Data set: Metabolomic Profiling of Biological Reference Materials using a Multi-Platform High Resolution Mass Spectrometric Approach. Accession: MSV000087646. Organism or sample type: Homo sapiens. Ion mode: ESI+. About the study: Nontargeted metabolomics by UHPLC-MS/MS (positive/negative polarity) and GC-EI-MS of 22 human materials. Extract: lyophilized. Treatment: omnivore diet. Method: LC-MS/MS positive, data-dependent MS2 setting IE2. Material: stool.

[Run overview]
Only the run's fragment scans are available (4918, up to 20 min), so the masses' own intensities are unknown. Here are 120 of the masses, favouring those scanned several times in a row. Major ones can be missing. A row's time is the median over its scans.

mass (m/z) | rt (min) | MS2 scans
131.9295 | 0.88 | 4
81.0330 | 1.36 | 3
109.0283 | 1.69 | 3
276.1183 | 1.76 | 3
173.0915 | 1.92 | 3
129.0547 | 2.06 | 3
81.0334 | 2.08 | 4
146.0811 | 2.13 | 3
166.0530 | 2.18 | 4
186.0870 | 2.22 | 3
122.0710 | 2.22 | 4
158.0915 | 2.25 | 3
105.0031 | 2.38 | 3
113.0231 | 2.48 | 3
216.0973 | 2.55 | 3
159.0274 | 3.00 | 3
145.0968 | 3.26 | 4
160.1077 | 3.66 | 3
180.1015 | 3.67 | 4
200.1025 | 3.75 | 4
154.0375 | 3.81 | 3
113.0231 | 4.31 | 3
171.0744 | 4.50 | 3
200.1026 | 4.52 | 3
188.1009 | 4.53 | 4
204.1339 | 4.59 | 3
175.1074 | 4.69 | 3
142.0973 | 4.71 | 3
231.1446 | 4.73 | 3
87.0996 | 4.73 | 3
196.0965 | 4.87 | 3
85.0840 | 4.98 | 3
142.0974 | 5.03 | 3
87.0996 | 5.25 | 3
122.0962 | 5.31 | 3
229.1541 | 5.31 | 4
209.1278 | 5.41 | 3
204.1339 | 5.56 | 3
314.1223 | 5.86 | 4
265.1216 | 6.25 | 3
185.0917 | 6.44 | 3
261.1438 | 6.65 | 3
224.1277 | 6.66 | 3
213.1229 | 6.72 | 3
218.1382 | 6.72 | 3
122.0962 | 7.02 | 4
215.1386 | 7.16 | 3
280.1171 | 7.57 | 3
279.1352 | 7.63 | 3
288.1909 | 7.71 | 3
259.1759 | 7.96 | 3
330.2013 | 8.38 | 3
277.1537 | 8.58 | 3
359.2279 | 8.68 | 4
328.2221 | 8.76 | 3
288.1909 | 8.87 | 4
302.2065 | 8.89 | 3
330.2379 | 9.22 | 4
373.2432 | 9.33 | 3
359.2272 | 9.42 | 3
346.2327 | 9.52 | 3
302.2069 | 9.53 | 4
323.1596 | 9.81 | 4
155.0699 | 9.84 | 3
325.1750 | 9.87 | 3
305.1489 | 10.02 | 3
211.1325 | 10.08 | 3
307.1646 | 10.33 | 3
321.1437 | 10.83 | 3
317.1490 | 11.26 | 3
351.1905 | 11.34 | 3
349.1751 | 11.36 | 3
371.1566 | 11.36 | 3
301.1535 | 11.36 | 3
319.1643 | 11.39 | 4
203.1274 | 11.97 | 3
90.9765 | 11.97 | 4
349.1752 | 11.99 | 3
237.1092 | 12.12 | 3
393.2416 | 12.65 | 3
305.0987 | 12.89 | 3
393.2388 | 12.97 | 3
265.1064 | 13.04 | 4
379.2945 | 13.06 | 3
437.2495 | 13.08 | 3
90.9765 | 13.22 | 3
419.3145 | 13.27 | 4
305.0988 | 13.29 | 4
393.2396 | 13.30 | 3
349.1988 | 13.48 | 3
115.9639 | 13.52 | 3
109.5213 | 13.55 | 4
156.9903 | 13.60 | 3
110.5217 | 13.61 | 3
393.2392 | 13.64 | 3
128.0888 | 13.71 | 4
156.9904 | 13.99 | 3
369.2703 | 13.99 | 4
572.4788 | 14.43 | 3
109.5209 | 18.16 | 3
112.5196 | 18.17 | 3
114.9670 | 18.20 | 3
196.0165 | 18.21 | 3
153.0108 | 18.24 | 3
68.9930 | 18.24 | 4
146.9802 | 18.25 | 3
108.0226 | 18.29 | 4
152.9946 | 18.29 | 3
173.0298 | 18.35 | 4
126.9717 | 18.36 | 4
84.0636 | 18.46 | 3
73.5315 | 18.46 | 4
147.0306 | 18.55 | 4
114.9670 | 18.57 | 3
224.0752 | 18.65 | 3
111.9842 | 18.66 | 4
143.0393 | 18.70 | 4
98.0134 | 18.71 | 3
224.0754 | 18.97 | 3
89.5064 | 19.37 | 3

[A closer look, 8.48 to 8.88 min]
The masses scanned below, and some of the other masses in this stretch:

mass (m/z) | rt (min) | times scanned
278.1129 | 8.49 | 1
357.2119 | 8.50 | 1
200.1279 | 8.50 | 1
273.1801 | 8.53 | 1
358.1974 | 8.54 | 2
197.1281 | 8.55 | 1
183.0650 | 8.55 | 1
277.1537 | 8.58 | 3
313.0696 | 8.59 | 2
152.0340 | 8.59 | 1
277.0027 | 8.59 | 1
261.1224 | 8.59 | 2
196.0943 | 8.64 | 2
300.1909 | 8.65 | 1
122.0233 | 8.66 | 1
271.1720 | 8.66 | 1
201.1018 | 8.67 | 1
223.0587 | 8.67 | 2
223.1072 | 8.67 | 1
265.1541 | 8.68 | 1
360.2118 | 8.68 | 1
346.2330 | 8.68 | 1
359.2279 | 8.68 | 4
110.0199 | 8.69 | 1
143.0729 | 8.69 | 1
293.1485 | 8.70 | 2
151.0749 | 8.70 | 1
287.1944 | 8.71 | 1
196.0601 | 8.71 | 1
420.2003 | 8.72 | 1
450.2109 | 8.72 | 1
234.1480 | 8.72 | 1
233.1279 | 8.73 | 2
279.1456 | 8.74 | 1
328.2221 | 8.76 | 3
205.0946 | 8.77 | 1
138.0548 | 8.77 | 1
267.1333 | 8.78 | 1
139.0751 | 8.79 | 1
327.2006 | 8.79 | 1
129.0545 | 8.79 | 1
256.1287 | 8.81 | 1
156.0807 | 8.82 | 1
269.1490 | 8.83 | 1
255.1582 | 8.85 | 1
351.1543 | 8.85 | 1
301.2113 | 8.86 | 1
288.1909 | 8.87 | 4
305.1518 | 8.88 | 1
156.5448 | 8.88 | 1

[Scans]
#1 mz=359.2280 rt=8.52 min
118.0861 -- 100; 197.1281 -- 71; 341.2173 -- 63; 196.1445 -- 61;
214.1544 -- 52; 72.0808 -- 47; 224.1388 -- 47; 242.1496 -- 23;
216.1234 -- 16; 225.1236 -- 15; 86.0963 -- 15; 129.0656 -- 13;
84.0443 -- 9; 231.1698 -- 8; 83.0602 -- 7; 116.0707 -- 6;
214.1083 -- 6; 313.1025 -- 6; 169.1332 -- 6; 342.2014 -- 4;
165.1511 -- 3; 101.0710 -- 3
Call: Ion C16H31N4O5+, likely [M+H]+ of C16H30N4O5; structure open. Estimated probability 0.95.
Structure candidates for C16H30N4O5 [M+H]+, most likely first: 0.12 Gln-Leu-Val, CC(C)CC(NC(=O)C(N)CCC(N)=O)C(=O)NC(C(=O)O)C(C)C; 0.08 Gln-Ile-Val, CCC(C)C(NC(=O)C(N)CCC(N)=O)C(=O)NC(C(=O)O)C(C)C; 0.80 none of these
Fragment ions: m/z 341.2173 C16H29N4O4+; m/z 242.1496 C11H20N3O3+; m/z 231.1698 C11H23N2O3+; m/z 225.1236 C11H17N2O3+; m/z 224.1388 C11H18N3O2+; m/z 216.1234 C10H18NO4+; m/z 214.1544 C10H20N3O2+; m/z 197.1281 C10H17N2O2+; m/z 196.1445 C10H18N3O+; m/z 169.1332 C9H17N2O+; m/z 129.0656 C5H9N2O2+; m/z 118.0861 C5H12NO2+; m/z 116.0707 C5H10NO2+; m/z 86.0963 C5H12N+; m/z 84.0443 C4H6NO+; m/z 83.0602 C4H7N2+; m/z 72.0808 C4H10N+

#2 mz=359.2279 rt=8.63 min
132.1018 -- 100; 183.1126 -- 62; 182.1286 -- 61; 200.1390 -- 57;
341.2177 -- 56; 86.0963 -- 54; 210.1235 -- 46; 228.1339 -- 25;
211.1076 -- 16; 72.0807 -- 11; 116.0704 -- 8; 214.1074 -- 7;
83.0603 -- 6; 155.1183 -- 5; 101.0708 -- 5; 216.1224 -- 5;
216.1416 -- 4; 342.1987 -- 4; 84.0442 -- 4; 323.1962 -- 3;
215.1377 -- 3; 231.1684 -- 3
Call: Ion C16H31N4O5+, likely [M+H]+ of C16H30N4O5; structure open. Estimated probability 0.98.
Fragment ions: m/z 341.2177 C16H29N4O4+; m/z 228.1339 C10H18N3O3+; m/z 216.1224 C10H18NO4+; m/z 214.1074 C10H16NO4+; m/z 211.1076 C10H15N2O3+; m/z 210.1235 C10H16N3O2+; m/z 200.1390 C9H18N3O2+; m/z 183.1126 C9H15N2O2+; m/z 182.1286 C9H16N3O+; m/z 155.1183 C8H15N2O+; m/z 132.1018 C6H14NO2+; m/z 116.0704 C5H10NO2+; m/z 101.0708 C4H9N2O+; m/z 86.0963 C5H12N+; m/z 83.0603 C4H7N2+; m/z 72.0807 C4H10N+

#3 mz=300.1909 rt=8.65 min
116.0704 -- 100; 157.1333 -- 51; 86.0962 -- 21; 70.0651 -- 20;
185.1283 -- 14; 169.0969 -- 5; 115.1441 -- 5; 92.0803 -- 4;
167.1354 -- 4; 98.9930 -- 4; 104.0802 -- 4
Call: Ion C14H26N3O4+, likely [M+H]+ of C14H25N3O4; structure open. Estimated probability 0.99.
Structure candidates for C14H25N3O4 [M+H]+, most likely first: 0.11 Ala-Ile-Pro, CCC(C)C(NC(=O)C(C)N)C(=O)N1CCCC1C(=O)O; 0.09 Ala-Leu-Pro, CC(C)CC(NC(=O)C(C)N)C(=O)N1CCCC1C(=O)O; 0.80 none of these
Fragment ions: m/z 185.1283 C9H17N2O2+; m/z 169.0969 C8H13N2O2+; m/z 157.1333 C8H17N2O+; m/z 116.0704 C5H10NO2+; m/z 86.0962 C5H12N+; m/z 70.0651 C4H8N+

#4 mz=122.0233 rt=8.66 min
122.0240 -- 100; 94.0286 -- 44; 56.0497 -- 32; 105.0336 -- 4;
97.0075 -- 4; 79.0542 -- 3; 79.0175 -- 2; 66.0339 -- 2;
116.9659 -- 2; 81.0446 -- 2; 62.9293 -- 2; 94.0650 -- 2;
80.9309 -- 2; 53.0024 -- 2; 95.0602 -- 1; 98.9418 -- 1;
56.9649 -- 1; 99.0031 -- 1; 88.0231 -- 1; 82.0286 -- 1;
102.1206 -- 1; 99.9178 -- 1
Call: Composition C6H4NO2+; not identified further. Estimated probability 0.99.
Fragment ions: m/z 122.0240 C6H4NO2+ precursor; m/z 94.0286 C5H4NO+; m/z 79.0175 C5H3O+; m/z 66.0339 C4H4N+

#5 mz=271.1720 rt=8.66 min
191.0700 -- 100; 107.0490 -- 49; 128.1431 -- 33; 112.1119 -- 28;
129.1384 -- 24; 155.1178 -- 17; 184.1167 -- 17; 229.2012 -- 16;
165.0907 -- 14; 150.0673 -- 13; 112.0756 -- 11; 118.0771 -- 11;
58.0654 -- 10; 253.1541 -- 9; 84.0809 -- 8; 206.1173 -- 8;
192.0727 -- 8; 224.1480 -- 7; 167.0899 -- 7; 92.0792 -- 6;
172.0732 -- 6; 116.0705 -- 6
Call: Low-mass fragments fit 129.1384 C7H17N2+, 116.0705 C5H10NO2+, 112.1119 C7H14N+, 58.0654 C3H8N+.

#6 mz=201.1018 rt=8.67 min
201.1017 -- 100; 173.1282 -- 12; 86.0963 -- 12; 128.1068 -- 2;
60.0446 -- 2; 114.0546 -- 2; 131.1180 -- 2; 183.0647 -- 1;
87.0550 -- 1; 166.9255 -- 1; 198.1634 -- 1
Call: Best ion formula, uncertain: C12H13N2O+. Possibly formed in the source.

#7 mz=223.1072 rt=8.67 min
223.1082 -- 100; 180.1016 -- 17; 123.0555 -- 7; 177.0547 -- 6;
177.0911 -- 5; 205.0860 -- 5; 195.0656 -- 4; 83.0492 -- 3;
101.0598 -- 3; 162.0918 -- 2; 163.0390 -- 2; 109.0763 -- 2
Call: Ion C11H15N2O3+, likely [M+H]+ of C11H14N2O3; structure open. Estimated probability 0.85.
Fragment ions: m/z 223.1082 C11H15N2O3+ precursor; m/z 180.1016 C10H14NO2+; m/z 177.0547 C10H9O3+; m/z 163.0390 C9H7O3+; m/z 162.0918 C10H12NO+; m/z 123.0555 C6H7N2O+; m/z 109.0763 C6H9N2+; m/z 101.0598 C5H9O2+; m/z 83.0492 C5H7O+

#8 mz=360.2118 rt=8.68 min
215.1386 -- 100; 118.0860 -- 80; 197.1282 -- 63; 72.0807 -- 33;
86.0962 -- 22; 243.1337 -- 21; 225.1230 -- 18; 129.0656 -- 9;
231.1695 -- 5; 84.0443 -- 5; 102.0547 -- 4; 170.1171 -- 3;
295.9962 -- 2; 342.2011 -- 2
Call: Ion C16H30N3O6+, likely [M+H]+ of C16H29N3O6; structure open. Estimated probability 0.97.
Structure candidates for C16H29N3O6 [M+H]+, most likely first: 0.20 Glu-Leu-Val, CC(C)CC(NC(=O)C(N)CCC(=O)O)C(=O)NC(C(=O)O)C(C)C; 0.07 Glu-Ile-Val, CCC(C)C(NC(=O)C(N)CCC(=O)O)C(=O)NC(C(=O)O)C(C)C; 0.73 none of these
Fragment ions: m/z 243.1337 C11H19N2O4+; m/z 231.1695 C11H23N2O3+; m/z 225.1230 C11H17N2O3+; m/z 215.1386 C10H19N2O3+; m/z 197.1282 C10H17N2O2+; m/z 129.0656 C5H9N2O2+; m/z 118.0860 C5H12NO2+; m/z 86.0962 C5H12N+; m/z 84.0443 C4H6NO+; m/z 72.0807 C4H10N+

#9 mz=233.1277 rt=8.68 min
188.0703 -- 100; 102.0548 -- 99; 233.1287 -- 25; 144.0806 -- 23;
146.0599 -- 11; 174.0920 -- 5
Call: [M+H]+ of C13H16N2O2, probably 2-(dimethylamino)-3-(1H-indol-3-yl)propanoic acid, CN(C)C(Cc1c[nH]c2ccccc12)C(=O)O. Estimated probability 0.77. Class: Indoles and derivatives.
Structure candidates for C13H16N2O2 [M+H]+, most likely first: 0.77 2-(dimethylamino)-3-(1H-indol-3-yl)propanoic acid, CN(C)C(Cc1c[nH]c2ccccc12)C(=O)O; 0.23 none of these
Fragment ions: m/z 233.1287 C13H17N2O2+ precursor; m/z 188.0703 C11H10NO2+; m/z 174.0920 C11H12NO+; m/z 146.0599 C9H8NO+; m/z 144.0806 C10H10N+; m/z 102.0548 C4H8NO2+

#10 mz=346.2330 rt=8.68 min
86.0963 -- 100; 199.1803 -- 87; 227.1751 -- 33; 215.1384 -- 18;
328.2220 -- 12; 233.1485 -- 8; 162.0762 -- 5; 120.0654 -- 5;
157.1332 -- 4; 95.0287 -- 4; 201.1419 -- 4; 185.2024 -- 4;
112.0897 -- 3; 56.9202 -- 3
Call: Ion C16H32N3O5+, likely [M+H]+ of C16H31N3O5; structure open. Estimated probability 0.99.
Fragment ions: m/z 328.2220 C16H30N3O4+; m/z 233.1485 C10H21N2O4+; m/z 227.1751 C12H23N2O2+; m/z 215.1384 C10H19N2O3+; m/z 199.1803 C11H23N2O+; m/z 162.0762 C6H12NO4+; m/z 157.1332 C8H17N2O+; m/z 120.0654 C4H10NO3+; m/z 86.0963 C5H12N+

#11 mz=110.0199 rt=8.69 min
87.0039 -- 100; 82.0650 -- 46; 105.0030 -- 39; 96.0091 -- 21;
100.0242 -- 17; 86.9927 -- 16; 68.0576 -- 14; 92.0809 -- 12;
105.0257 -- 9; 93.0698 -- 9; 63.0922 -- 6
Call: Likely inorganic or metal-containing ion. A better scan would help confirm this. Estimated probability 0.90.

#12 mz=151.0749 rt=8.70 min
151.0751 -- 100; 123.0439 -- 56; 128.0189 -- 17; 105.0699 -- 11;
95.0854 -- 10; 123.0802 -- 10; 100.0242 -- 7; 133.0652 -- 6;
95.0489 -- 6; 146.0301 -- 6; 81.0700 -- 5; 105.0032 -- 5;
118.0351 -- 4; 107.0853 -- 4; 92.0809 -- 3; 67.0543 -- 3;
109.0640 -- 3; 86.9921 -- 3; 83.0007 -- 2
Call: Composition C9H11O2+; not identified further. Estimated probability 1.00.
Fragment ions: m/z 151.0751 C9H11O2+ precursor; m/z 133.0652 C9H9O+; m/z 123.0802 C8H11O+; m/z 123.0439 C7H7O2+; m/z 109.0640 C7H9O+; m/z 107.0853 C8H11+; m/z 105.0699 C8H9+; m/z 95.0854 C7H11+; m/z 95.0489 C6H7O+; m/z 81.0700 C6H9+; m/z 67.0543 C5H7+

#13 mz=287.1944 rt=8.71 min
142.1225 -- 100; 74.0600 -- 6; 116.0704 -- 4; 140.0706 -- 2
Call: Low-mass fragments fit 142.1225 C8H16NO+, 74.0600 C3H8NO+.

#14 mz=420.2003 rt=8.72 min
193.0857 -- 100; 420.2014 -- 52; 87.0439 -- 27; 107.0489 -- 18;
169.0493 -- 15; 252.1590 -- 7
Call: Composition C22H30NO7+; not identified further. Estimated probability 0.98.
Fragment ions: m/z 420.2014 C22H30NO7+ precursor; m/z 252.1590 C14H22NO3+; m/z 193.0857 C11H13O3+; m/z 169.0493 C8H9O4+; m/z 107.0489 C7H7O+; m/z 87.0439 C4H7O2+

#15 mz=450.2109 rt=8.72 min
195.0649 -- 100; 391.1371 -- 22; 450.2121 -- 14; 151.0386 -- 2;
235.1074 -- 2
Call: Ion C23H32NO8+, likely [M]+ of C23H32NO8; structure open. Estimated probability 0.84. Class: Benzene and substituted derivatives.
Structure candidates for C23H32NO8 [M]+, most likely first: 0.20 COc1cc(C(O)C(CO)Oc2ccc(C(=O)OCC[N+](C)(C)C)cc2OC)ccc1O (in silico); 0.80 none of these
Fragment ions: m/z 450.2121 C23H32NO8+ precursor; m/z 391.1371 C20H23O8+; m/z 195.0649 C10H11O4+

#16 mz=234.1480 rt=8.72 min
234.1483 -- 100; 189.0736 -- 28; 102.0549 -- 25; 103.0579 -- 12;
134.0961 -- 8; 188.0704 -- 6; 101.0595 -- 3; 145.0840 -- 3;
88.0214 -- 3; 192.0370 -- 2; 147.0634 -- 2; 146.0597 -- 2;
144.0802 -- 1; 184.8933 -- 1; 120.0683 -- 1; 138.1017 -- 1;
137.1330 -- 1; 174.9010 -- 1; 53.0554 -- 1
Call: Best ion formula, uncertain: C14H20NO2+. This ion alone may not settle the call.

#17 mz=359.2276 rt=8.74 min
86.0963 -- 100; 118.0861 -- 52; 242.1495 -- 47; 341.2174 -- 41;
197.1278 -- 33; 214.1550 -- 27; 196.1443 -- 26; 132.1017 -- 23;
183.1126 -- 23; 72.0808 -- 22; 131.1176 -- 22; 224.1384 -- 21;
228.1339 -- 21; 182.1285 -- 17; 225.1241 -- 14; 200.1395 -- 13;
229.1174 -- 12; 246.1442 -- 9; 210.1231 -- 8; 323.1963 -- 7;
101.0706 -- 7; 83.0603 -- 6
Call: Ion C16H31N4O5+, likely [M+H]+ of C16H30N4O5; structure open. Estimated probability 0.94. Class: Carboxylic acids and derivatives.
Structure candidates for C16H30N4O5 [M+H]+, most likely first: 0.18 Ile-Gln-Val, CCC(C)C(N)C(=O)NC(CCC(N)=O)C(=O)NC(C(=O)O)C(C)C; 0.11 Leu-Gln-Val, CC(C)CC(N)C(=O)NC(CCC(N)=O)C(=O)NC(C(=O)O)C(C)C; 0.71 none of these
Fragment ions: m/z 341.2174 C16H29N4O4+; m/z 246.1442 C10H20N3O4+; m/z 242.1495 C11H20N3O3+; m/z 229.1174 C10H17N2O4+; m/z 228.1339 C10H18N3O3+; m/z 224.1384 C11H18N3O2+; m/z 214.1550 C10H20N3O2+; m/z 210.1231 C10H16N3O2+; m/z 200.1395 C9H18N3O2+; m/z 197.1278 C10H17N2O2+; m/z 196.1443 C10H18N3O+; m/z 183.1126 C9H15N2O2+; m/z 182.1285 C9H16N3O+; m/z 132.1017 C6H14NO2+; m/z 131.1176 C6H15N2O+; m/z 118.0861 C5H12NO2+; m/z 101.0706 C4H9N2O+; m/z 86.0963 C5H12N+; m/z 83.0603 C4H7N2+; m/z 72.0808 C4H10N+

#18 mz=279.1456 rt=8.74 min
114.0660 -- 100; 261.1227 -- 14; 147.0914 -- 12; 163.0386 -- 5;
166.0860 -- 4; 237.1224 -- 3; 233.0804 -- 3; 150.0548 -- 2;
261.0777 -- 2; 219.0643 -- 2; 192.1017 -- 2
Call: [M+H]+ of C13H18N4O3; a weak lead is CN(CC(=O)NC(Cc1ccccc1)C(=O)O)C(=N)N or something close to it. Estimated probability 0.67.
Fragment ions: m/z 166.0860 C9H12NO2+; m/z 163.0386 C9H7O3+; m/z 147.0914 C9H11N2+; m/z 114.0660 C4H8N3O+

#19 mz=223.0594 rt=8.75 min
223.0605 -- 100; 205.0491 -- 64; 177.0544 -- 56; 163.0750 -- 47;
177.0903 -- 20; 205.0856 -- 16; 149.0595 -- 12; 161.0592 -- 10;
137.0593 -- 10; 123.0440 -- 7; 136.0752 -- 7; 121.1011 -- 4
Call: Composition C11H11O5+; not identified further. Estimated probability 0.99.
Structure candidates for C11H10O5 [M+H]+, most likely first: 0.22 Cytogenin, COc1cc(O)c2c(=O)oc(CO)cc2c1; 0.03 Pestapyrone A, Cc1c(O)cc2cc(CO)oc(=O)c2c1O; 0.75 none of these
Fragment ions: m/z 223.0605 C11H11O5+ precursor; m/z 205.0491 C11H9O4+; m/z 177.0544 C10H9O3+; m/z 161.0592 C10H9O2+; m/z 149.0595 C9H9O2+; m/z 137.0593 C8H9O2+; m/z 123.0440 C7H7O2+

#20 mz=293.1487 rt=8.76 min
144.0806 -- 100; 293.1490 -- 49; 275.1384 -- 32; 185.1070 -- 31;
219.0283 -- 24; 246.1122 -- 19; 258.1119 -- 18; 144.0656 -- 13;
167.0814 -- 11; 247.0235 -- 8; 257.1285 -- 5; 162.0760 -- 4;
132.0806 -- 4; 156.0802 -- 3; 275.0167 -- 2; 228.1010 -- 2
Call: Ion C15H21N2O4+, likely [M+H]+ of C15H20N2O4; structure open. Estimated probability 0.78.
Structure candidates for C15H20N2O4 [M+H]+, most likely first: 0.08 2-[2-(1H-indol-3-yl)ethylamino]oxane-3,4,5-triol, OC1COC(NCCc2c[nH]c3ccccc23)C(O)C1O; 0.08 OCC(O)C(O)C(O)C1NCCc2c1[nH]c1ccccc21 (in silico); 0.84 none of these
Fragment ions: m/z 293.1490 C15H21N2O4+ precursor; m/z 275.1384 C15H19N2O3+; m/z 258.1119 C15H16NO3+; m/z 257.1285 C15H17N2O2+; m/z 246.1122 C14H16NO3+; m/z 185.1070 C12H13N2+; m/z 167.0814 C8H11N2O2+; m/z 162.0760 C6H12NO4+; m/z 144.0806 C10H10N+; m/z 144.0656 C6H10NO3+

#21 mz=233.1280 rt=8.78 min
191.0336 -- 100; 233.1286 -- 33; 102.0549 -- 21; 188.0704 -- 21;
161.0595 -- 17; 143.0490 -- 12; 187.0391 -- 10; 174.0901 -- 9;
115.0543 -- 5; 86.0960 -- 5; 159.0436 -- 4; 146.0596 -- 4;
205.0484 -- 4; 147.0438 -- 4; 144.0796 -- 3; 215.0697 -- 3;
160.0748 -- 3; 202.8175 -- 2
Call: Composition C13H17N2O2+; not identified further. A better scan would help confirm this.

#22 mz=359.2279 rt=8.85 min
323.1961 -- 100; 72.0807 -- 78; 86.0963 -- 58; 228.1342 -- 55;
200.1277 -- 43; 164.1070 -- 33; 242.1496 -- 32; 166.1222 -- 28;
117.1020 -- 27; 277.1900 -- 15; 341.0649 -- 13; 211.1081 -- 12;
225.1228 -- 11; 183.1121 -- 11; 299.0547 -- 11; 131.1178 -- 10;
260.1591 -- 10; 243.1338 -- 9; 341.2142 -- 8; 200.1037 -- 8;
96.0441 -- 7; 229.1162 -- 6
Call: Best ion formula, uncertain: C16H31N4O5+. Estimated probability 0.81.
Structure candidates for C16H30N4O5 [M+H]+, most likely first: 0.14 Val-Gln-Leu, CC(C)CC(NC(=O)C(CCC(N)=O)NC(=O)C(N)C(C)C)C(=O)O; 0.14 Val-Gln-Ile, CCC(C)C(NC(=O)C(CCC(N)=O)NC(=O)C(N)C(C)C)C(=O)O; 0.06 Leu-Gln-Val, CC(C)CC(N)C(=O)NC(CCC(N)=O)C(=O)NC(C(=O)O)C(C)C; 0.04 Gln-Val-Leu, CC(C)CC(NC(=O)C(NC(=O)C(N)CCC(N)=O)C(C)C)C(=O)O; 0.03 Gln-Val-Ile, CCC(C)C(NC(=O)C(NC(=O)C(N)CCC(N)=O)C(C)C)C(=O)O; 0.59 none of these
Fragment ions: m/z 260.1591 C11H22N3O4+; m/z 243.1338 C11H19N2O4+; m/z 242.1496 C11H20N3O3+; m/z 228.1342 C10H18N3O3+; m/z 225.1228 C11H17N2O3+; m/z 211.1081 C10H15N2O3+; m/z 200.1277 C10H18NO3+; m/z 183.1121 C9H15N2O2+; m/z 166.1222 C10H16NO+; m/z 164.1070 C10H14NO+; m/z 131.1178 C6H15N2O+; m/z 117.1020 C5H13N2O+; m/z 96.0441 C5H6NO+; m/z 86.0963 C5H12N+; m/z 72.0807 C4H10N+

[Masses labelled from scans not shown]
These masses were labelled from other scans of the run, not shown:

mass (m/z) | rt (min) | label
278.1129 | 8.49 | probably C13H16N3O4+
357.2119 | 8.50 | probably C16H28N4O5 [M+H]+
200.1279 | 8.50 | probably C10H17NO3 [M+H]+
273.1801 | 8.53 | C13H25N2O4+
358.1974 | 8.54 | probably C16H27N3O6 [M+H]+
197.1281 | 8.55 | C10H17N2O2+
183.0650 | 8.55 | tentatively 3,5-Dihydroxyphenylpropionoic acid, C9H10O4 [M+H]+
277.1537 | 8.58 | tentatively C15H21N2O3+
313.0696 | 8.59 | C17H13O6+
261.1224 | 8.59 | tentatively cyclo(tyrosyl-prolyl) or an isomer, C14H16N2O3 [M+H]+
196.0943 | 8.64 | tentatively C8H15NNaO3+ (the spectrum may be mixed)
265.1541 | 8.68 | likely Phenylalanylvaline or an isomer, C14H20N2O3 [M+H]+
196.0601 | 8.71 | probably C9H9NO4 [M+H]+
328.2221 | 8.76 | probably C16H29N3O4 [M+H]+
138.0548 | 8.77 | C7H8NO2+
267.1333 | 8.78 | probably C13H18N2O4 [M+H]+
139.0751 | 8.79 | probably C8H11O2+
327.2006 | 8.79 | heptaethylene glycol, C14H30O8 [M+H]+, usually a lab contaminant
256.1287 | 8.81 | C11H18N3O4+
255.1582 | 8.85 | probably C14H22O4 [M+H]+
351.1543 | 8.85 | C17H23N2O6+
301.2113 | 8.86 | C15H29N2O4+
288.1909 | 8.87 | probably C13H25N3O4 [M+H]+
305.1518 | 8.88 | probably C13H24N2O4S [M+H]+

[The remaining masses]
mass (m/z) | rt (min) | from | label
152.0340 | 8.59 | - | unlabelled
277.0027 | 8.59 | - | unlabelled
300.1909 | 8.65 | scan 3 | probably C14H25N3O4 [M+H]+
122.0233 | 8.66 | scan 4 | C6H4NO2+
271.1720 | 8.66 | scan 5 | unlabelled
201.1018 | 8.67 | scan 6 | tentatively C12H13N2O+
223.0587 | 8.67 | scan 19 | C11H11O5+
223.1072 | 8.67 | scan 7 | probably C11H14N2O3 [M+H]+
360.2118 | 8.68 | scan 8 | probably C16H29N3O6 [M+H]+
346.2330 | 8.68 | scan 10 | probably C16H31N3O5 [M+H]+
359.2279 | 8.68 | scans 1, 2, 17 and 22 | probably C16H30N4O5 [M+H]+
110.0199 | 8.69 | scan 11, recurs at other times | probably an inorganic or metal-containing ion (perhaps background, or a peak's tail)
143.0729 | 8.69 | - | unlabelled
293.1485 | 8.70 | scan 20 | probably C15H20N2O4 [M+H]+
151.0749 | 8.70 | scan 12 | C9H11O2+
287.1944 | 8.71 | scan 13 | unlabelled
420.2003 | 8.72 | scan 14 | C22H30NO7+
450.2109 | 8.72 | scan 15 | probably C23H32NO8 [M]+
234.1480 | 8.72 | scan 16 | tentatively C14H20NO2+
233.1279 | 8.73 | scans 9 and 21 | likely 2-(dimethylamino)-3-(1H-indol-3-yl)propanoic acid, C13H16N2O2 [M+H]+
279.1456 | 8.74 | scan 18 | tentatively CN(CC(=O)NC(Cc1ccccc1)C(=O)O)C(=N)N or an isomer, C13H18N4O3 [M+H]+
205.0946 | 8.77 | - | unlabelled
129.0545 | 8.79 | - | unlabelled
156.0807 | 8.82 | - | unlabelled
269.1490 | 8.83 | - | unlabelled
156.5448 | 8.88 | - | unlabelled